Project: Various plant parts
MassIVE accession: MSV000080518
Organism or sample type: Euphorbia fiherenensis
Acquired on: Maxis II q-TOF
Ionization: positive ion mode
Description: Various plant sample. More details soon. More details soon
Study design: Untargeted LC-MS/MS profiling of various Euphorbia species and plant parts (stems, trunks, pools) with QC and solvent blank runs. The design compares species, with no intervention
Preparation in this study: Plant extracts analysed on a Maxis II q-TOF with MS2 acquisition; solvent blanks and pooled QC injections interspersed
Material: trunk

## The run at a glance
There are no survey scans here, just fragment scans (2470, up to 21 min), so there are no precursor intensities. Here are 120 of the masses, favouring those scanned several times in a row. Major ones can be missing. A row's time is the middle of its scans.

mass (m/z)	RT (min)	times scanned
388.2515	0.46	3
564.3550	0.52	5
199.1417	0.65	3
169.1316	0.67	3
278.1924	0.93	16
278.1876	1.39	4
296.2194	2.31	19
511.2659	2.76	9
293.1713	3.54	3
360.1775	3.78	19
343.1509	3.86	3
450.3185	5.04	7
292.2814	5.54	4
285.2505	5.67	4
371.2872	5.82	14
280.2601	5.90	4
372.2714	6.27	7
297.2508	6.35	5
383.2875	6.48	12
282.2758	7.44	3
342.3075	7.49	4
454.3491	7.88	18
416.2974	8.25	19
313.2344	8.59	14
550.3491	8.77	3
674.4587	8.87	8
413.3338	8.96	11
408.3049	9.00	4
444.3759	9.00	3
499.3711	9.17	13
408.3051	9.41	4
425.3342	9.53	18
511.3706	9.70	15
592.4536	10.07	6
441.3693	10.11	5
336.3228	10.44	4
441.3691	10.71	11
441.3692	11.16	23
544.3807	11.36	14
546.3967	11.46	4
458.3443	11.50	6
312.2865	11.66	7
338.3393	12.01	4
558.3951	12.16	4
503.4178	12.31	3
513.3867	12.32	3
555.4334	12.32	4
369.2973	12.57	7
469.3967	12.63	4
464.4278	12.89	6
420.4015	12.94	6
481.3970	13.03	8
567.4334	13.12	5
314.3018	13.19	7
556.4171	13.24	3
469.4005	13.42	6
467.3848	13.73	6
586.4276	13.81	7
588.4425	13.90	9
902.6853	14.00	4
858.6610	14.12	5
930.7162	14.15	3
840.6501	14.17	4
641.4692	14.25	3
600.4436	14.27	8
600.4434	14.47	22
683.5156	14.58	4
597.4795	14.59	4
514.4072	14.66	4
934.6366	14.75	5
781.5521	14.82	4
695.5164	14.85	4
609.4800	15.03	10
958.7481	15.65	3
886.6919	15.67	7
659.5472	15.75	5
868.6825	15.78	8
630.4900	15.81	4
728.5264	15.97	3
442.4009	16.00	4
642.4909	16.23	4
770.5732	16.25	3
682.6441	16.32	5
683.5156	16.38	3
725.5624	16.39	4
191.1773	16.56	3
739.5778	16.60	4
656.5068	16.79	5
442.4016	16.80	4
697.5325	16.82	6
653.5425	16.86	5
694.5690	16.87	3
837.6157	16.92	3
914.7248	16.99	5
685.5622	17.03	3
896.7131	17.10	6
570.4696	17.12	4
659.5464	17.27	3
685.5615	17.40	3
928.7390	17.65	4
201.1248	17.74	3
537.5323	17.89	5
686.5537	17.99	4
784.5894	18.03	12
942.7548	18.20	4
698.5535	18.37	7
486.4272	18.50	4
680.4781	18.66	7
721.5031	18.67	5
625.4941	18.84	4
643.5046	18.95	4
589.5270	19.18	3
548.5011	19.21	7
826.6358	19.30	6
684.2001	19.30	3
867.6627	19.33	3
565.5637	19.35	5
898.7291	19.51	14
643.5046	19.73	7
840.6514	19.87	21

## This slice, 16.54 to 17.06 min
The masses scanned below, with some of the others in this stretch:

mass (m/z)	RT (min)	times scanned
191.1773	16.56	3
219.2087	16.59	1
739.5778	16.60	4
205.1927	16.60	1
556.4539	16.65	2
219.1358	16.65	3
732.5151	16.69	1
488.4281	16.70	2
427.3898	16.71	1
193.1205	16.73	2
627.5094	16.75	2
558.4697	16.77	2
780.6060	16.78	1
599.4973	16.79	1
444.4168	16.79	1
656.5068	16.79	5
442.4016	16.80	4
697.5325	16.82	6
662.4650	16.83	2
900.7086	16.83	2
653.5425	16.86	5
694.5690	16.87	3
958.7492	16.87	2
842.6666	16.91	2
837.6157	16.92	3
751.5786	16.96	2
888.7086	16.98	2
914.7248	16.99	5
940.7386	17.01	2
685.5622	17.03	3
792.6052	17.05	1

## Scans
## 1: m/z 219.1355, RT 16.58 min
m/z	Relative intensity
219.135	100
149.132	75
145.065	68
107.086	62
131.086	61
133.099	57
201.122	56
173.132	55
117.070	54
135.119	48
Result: Ranked ion formulas (unconfirmed): C14H19O2+ 0.76. Assuming C14H19O2+: peaks explained: 173.132 C13H17+, 149.132 C11H17+, 145.065 C10H9O+, 133.099 C10H13+, 131.086 C10H11+, 117.070 C9H9+, 107.086 C8H11+.

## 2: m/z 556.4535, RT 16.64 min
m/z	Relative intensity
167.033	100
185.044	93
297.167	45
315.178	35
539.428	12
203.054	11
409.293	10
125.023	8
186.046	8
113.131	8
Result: Ion C32H62NO6+, likely [M+NH4]+ of C32H58O6; structure open.
Assigned peaks:
  113.131 = C8H17+
  125.023 = C6H5O3+
  167.033 = C8H7O4+
  185.044 = C8H9O5+
  203.054 = C8H11O6+
  297.167 = C16H25O5+
  315.178 = C16H27O6+
  539.428 = C32H59O6+

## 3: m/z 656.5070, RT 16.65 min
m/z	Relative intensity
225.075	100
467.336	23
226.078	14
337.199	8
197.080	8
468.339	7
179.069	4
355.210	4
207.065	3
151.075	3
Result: Ion C37H70NO8+, likely [M+NH4]+ of C37H66O8; structure open. A better scan would help confirm this.
Assigned peaks:
  179.069 = C10H11O3+
  197.080 = C10H13O4+
  225.075 = C11H13O5+
  337.199 = C19H29O5+
  355.210 = C19H31O6+
  467.336 = C27H47O6+

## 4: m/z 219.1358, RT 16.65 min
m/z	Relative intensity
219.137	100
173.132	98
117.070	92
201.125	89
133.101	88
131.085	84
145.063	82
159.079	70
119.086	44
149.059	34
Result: Ion formula probably C14H19O2+.
Assigned peaks:
  117.070 = C9H9+
  119.086 = C9H11+
  131.085 = C10H11+
  133.101 = C10H13+
  145.063 = C10H9O+
  149.059 = C9H9O2+
  159.079 = C11H11O+
  173.132 = C13H17+
  201.125 = C14H17O+
  219.137 = C14H19O2+ (precursor)

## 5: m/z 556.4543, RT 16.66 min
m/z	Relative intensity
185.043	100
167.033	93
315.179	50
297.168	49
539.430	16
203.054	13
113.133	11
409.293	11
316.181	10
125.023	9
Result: Ion C32H62NO6+, likely [M+NH4]+ of C32H58O6; structure open.
Assigned peaks:
  113.133 = C8H17+
  125.023 = C6H5O3+
  167.033 = C8H7O4+
  185.043 = C8H9O5+
  203.054 = C8H11O6+
  297.168 = C16H25O5+
  315.179 = C16H27O6+
  539.430 = C32H59O6+

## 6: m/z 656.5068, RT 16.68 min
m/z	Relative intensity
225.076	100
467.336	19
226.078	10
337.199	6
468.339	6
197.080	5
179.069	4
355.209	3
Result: Ion C37H70NO8+, likely [M+NH4]+ of C37H66O8; structure open. A better scan would help confirm this.
Assigned peaks:
  197.080 = C10H13O4+
  225.076 = C11H13O5+
  337.199 = C19H29O5+
  467.336 = C27H47O6+

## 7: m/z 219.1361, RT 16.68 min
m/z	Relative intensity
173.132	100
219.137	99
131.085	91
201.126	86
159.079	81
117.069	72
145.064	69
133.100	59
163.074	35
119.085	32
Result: Level 4: C14H19O2+.
Assigned peaks:
  117.069 = C9H9+
  119.085 = C9H11+
  131.085 = C10H11+
  133.100 = C10H13+
  145.064 = C10H9O+
  159.079 = C11H11O+
  163.074 = C10H11O2+
  173.132 = C13H17+
  201.126 = C14H17O+
  219.137 = C14H19O2+ (precursor)

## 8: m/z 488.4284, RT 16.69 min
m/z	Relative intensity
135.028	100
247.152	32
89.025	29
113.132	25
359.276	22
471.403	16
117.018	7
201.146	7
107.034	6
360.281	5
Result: Ion C28H58NO5+, likely [M+NH4]+ of C28H54O5; structure open.
Assigned peaks:
  89.025 = C3H5O3+
  107.034 = C3H7O4+
  113.132 = C8H17+
  117.018 = C4H5O4+
  135.028 = C4H7O5+
  201.146 = C11H21O3+
  247.152 = C12H23O5+
  359.276 = C20H39O5+
  471.403 = C28H55O5+

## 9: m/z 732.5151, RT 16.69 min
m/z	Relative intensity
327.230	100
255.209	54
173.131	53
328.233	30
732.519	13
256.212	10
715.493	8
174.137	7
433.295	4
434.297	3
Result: Tentatively CC(C)c1ccc2c(c1)CCC1C(C)(C(=O)OCCOCCOCCOC(=O)C3(C)CCCC4(C)c5ccc(C(C)C)cc5CCC34)CCCC21C (C46H66O6, [M+NH4]+). A better scan would help confirm this.
Assigned peaks:
  173.131 = C13H17+
  255.209 = C19H27+
  327.230 = C22H31O2+
  433.295 = C26H41O5+
  715.493 = C46H67O6+
  732.519 = C46H70NO6+ (precursor)
Structure candidates for C46H66O6 [M+NH4]+, most likely first:
  CC(C)c1ccc2c(c1)CCC1C(C)(C(=O)OCCOCCOCCOC(=O)C3(C)CCCC4(C)c5ccc(C(C)C)cc5CCC34)CCCC21C, p=51%
  not listed, p=49%

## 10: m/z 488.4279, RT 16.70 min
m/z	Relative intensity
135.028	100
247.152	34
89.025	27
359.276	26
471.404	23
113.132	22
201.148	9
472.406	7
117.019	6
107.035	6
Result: Ion C28H58NO5+, likely [M+NH4]+ of C28H54O5; structure open.
Assigned peaks:
  89.025 = C3H5O3+
  107.035 = C3H7O4+
  113.132 = C8H17+
  117.019 = C4H5O4+
  135.028 = C4H7O5+
  201.148 = C11H21O3+
  247.152 = C12H23O5+
  359.276 = C20H39O5+
  471.404 = C28H55O5+

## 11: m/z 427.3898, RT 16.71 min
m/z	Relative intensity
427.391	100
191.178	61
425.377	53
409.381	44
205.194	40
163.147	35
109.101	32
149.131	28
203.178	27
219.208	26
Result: Ion formula C30H51O+; adduct and structure open.
Assigned peaks:
  109.101 = C8H13+
  149.131 = C11H17+
  163.147 = C12H19+
  191.178 = C14H23+
  203.178 = C15H23+
  205.194 = C15H25+
  219.208 = C16H27+
  409.381 = C30H49+
  427.391 = C30H51O+ (precursor)

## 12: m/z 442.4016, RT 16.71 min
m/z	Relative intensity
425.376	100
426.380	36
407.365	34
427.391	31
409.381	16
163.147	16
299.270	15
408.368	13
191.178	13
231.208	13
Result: Ion formula probably C30H52NO+. Another ion of the same compound would help confirm this.
Assigned peaks:
  163.147 = C12H19+
  191.178 = C14H23+
  231.208 = C17H27+
  299.270 = C22H35+
  407.365 = C30H47+
  425.376 = C30H49O+

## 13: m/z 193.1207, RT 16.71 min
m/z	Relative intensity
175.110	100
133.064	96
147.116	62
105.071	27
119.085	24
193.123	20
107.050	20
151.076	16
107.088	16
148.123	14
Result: Formula only (level 4): ion C12H17O2+; adduct uncertain.
Assigned peaks:
  105.071 = C8H9+
  107.050 = C7H7O+
  119.085 = C9H11+
  133.064 = C9H9O+
  147.116 = C11H15+
  151.076 = C9H11O2+
  175.110 = C12H15O+
  193.123 = C12H17O2+ (precursor)

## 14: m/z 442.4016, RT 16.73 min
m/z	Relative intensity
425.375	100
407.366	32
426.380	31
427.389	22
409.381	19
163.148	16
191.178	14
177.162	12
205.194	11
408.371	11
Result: Ion formula probably C30H52NO+. Another ion of the same compound would help confirm this.
Assigned peaks:
  163.148 = C12H19+
  177.162 = C13H21+
  191.178 = C14H23+
  205.194 = C15H25+
  407.366 = C30H47+
  425.375 = C30H49O+

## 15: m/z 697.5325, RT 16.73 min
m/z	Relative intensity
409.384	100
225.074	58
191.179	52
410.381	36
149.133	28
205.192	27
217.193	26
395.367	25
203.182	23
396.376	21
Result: Ion formula probably C39H73N2O8+. Another ion of the same compound would help confirm this.
Assigned peaks:
  149.133 = C11H17+
  191.179 = C14H23+
  217.193 = C16H25+
  225.074 = C11H13O5+
  395.367 = C24H47N2O2+

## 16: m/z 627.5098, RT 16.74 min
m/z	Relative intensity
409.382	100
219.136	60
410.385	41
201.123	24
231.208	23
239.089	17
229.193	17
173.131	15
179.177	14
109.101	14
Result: Ion formula probably C42H68NaO2+. Another ion of the same compound would help confirm this.
Assigned peaks:
  109.101 = C8H13+
  201.123 = C12H18NaO+

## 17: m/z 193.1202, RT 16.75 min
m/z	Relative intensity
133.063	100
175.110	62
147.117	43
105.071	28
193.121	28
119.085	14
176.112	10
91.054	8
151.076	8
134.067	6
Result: Neutral losses: H2O to 175.110. Ranked ion formulas (unconfirmed): C12H17O2+ 0.84. Assuming C12H17O2+: assigned ions: 175.110 C12H15O+, 151.076 C9H11O2+, 147.117 C11H15+, 133.063 C9H9O+, 119.085 C9H11+, 105.071 C8H9+, 91.054 C7H7+.

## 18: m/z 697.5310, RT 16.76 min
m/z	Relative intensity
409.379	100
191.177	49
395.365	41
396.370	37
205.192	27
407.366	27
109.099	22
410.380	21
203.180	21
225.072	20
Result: Ion formula probably C39H73N2O8+. Another ion of the same compound would help confirm this.
Assigned peaks:
  109.099 = C8H13+
  203.180 = C15H23+
  225.072 = C6H13N2O7+
  395.365 = C24H47N2O2+
  407.366 = C25H47N2O2+
  409.379 = C25H49N2O2+

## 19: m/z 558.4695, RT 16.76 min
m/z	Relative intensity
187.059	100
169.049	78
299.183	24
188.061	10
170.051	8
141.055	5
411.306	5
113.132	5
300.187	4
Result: Ion C32H64NO6+, likely [M+NH4]+ of C32H60O6; structure open.
Assigned peaks:
  113.132 = C8H17+
  141.055 = C7H9O3+
  169.049 = C8H9O4+
  187.059 = C8H11O5+
  299.183 = C16H27O5+
Structure candidates for C32H60O6 [M+NH4]+, most likely first:
  tris(2-ethylhexyl) pentane-1,3,5-tricarboxylate, CCCCC(CC)COC(=O)CCC(CCC(=O)OCC(CC)CCCC)C(=O)OCC(CC)CCCC, p=7%
  trioctyl pentane-1,1,1-tricarboxylate, CCCCCCCCOC(=O)C(CCCC)(C(=O)OCCCCCCCC)C(=O)OCCCCCCCC, p=3%
  not listed, p=90%

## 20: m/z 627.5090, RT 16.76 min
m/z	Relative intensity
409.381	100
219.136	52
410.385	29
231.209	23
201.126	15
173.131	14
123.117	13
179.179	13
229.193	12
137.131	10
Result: Ion C42H68NaO2+, likely [M+Na]+ of C42H68O2; structure open. Another ion of the same compound would help confirm this.
Assigned peaks:
  123.117 = C9H15+

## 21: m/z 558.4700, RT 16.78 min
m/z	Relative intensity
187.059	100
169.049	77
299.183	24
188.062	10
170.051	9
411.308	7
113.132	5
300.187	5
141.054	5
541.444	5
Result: Ion C32H64NO6+, likely [M+NH4]+ of C32H60O6; structure open.
Assigned peaks:
  113.132 = C8H17+
  141.054 = C7H9O3+
  169.049 = C8H9O4+
  187.059 = C8H11O5+
  299.183 = C16H27O5+
  541.444 = C32H61O6+
Structure candidates for C32H60O6 [M+NH4]+, most likely first:
  tris(2-ethylhexyl) pentane-1,3,5-tricarboxylate, CCCCC(CC)COC(=O)CCC(CCC(=O)OCC(CC)CCCC)C(=O)OCC(CC)CCCC, p=7%
  trioctyl pentane-1,1,1-tricarboxylate, CCCCCCCCOC(=O)C(CCCC)(C(=O)OCCCCCCCC)C(=O)OCCCCCCCC, p=3%
  not listed, p=90%

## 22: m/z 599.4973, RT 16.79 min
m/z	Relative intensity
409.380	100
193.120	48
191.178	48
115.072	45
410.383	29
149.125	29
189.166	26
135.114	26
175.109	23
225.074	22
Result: Ion formula C34H67N2O6+; adduct and structure open. Another ion of the same compound would help confirm this.
Assigned peaks:
  135.114 = C5H15N2O2+
  191.178 = C14H23+
  193.120 = C12H17O2+
  225.074 = C11H13O5+
  409.380 = C25H49N2O2+

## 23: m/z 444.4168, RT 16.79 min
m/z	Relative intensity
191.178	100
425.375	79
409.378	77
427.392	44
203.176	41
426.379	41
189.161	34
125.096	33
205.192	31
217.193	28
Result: Ion C30H54NO+, likely [M+NH4]+ of C30H50O; structure open.
Assigned peaks:
  125.096 = C8H13O+
  189.161 = C14H21+
  191.178 = C14H23+
  217.193 = C16H25+
  409.378 = C30H49+
  427.392 = C30H51O+
Structure candidates for C30H50O [M+NH4]+, most likely first:
  beta-amyrin, CC1(C)CCC2(C)CCC3(C)C(=CCC4C5(C)CCC(O)C(C)(C)C5CCC43C)C2C1, p=21%
  CC(C)C1=C2CCC3(C)C(CCC4C5(C)CCC(O)C(C)(C)C5CCC43C)C2(C)CC1, p=4%
  not listed, p=75%

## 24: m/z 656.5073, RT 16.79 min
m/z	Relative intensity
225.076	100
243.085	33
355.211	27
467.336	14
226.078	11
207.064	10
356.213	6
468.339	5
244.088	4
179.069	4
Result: Ion C37H70NO8+, likely [M+NH4]+ of C37H66O8; structure open.
Assigned peaks:
  179.069 = C10H11O3+
  207.064 = C11H11O4+
  225.076 = C11H13O5+
  243.085 = C11H15O6+
  355.211 = C19H31O6+
  467.336 = C27H47O6+

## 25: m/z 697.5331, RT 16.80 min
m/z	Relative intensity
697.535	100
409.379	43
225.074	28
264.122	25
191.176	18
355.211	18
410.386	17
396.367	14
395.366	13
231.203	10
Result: Ion formula probably C39H73N2O8+. Another ion of the same compound would help confirm this.
Assigned peaks:
  191.176 = C9H23N2O2+
  225.074 = C11H13O5+
  264.122 = C14H18NO4+
  355.211 = C19H31O6+
  395.366 = C24H47N2O2+
  409.379 = C25H49N2O2+
  697.535 = C39H73N2O8+ (precursor)

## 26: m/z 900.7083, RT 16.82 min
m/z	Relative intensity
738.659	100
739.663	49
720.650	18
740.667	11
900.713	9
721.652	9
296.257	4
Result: Neutral losses: C6H10O5 to 738.659, C6H12O6 to 720.650.

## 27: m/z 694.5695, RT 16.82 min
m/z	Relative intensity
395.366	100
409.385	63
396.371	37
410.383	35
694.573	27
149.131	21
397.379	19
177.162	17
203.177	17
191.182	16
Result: No confident match or formula.

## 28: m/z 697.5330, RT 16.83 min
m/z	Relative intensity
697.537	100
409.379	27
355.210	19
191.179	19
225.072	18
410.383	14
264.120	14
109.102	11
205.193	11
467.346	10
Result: Small ions: 109.102 C8H13+.

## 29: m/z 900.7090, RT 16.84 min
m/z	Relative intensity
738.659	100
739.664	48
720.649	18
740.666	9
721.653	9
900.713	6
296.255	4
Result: Neutral losses: C6H10O5 to 738.659, C6H12O6 to 720.649.

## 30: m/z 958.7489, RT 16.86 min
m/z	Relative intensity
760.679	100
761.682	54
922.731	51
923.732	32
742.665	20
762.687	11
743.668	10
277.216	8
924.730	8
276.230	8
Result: Ion formula probably C54H104NO12+.
Assigned peaks:
  276.230 = C18H30NO+
  277.216 = C18H29O2+
  743.668 = C45H91O7+
  760.679 = C48H90NO5+
  922.731 = C54H100NO10+

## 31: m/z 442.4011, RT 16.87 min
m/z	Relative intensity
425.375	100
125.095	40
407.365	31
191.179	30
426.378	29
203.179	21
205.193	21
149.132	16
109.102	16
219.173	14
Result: Ion C30H52NO+, likely [M+NH4]+ of C30H48O; structure open. A better scan would help confirm this.
Assigned peaks:
  109.102 = C8H13+
  125.095 = C8H13O+
  149.132 = C11H17+
  191.179 = C14H23+
  203.179 = C15H23+
  205.193 = C15H25+
  219.173 = C15H23O+
  407.365 = C30H47+
  425.375 = C30H49O+

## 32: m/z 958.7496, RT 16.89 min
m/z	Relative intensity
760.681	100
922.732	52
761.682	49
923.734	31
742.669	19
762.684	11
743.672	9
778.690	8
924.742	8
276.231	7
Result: Ion formula probably C54H104NO12+. Another ion of the same compound would help confirm this.
Assigned peaks:
  276.231 = C18H30NO+
  760.681 = C48H90NO5+
  778.690 = C48H92NO6+
  922.732 = C54H100NO10+

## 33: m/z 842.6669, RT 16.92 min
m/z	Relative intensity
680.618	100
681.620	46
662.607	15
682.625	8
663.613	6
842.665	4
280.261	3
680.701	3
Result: Ion formula C48H92NO10+; adduct and structure open.
Assigned peaks:
  662.607 = C42H80NO4+
  680.618 = C42H82NO5+
  842.665 = C48H92NO10+ (precursor)

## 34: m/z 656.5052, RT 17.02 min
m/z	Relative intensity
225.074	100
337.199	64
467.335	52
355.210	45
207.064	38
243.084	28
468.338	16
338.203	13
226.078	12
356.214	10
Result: Ion C37H70NO8+, likely [M+NH4]+ of C37H66O8; structure open. Likely class: Carboxylic acids and derivatives.
Assigned peaks:
  207.064 = C11H11O4+
  225.074 = C11H13O5+
  243.084 = C11H15O6+
  337.199 = C19H29O5+
  355.210 = C19H31O6+
  467.335 = C27H47O6+

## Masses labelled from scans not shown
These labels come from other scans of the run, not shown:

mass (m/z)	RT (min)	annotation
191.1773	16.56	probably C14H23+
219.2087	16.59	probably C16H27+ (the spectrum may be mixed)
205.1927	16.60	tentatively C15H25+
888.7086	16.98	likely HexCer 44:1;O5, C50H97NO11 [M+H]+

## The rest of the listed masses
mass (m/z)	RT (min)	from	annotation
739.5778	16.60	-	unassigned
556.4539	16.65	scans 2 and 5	probably C32H58O6 [M+NH4]+
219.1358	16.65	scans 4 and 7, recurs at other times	tentatively C14H19O2+ (perhaps background, or a peak's tail)
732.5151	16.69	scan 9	tentatively CC(C)c1ccc2c(c1)CCC1C(C)(C(=O)OCCOCCOCCOC(=O)C3(C)CCCC4(C)c5ccc(C(C)C)cc5CCC34)CCCC21C, C46H66O6 [M+NH4]+, usually a lab contaminant
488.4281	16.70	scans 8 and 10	probably C28H54O5 [M+NH4]+
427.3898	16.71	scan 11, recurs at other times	C30H51O+ (perhaps background, or a peak's tail)
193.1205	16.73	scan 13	C12H17O2+
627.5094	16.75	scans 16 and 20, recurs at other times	probably C42H68O2 [M+Na]+ (perhaps background, or a peak's tail)
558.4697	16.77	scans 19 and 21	probably C32H60O6 [M+NH4]+
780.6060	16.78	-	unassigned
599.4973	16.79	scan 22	probably C34H67N2O6+
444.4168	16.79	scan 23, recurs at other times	probably C30H50O [M+NH4]+ (perhaps background, or a peak's tail)
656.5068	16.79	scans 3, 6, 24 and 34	probably C37H66O8 [M+NH4]+
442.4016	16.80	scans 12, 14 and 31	probably C30H48O [M+NH4]+
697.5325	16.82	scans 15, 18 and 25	tentatively C39H73N2O8+
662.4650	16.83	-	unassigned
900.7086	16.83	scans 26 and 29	unassigned
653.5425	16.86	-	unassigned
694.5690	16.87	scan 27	unassigned
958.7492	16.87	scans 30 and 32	tentatively C54H104NO12+
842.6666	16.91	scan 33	C48H92NO10+
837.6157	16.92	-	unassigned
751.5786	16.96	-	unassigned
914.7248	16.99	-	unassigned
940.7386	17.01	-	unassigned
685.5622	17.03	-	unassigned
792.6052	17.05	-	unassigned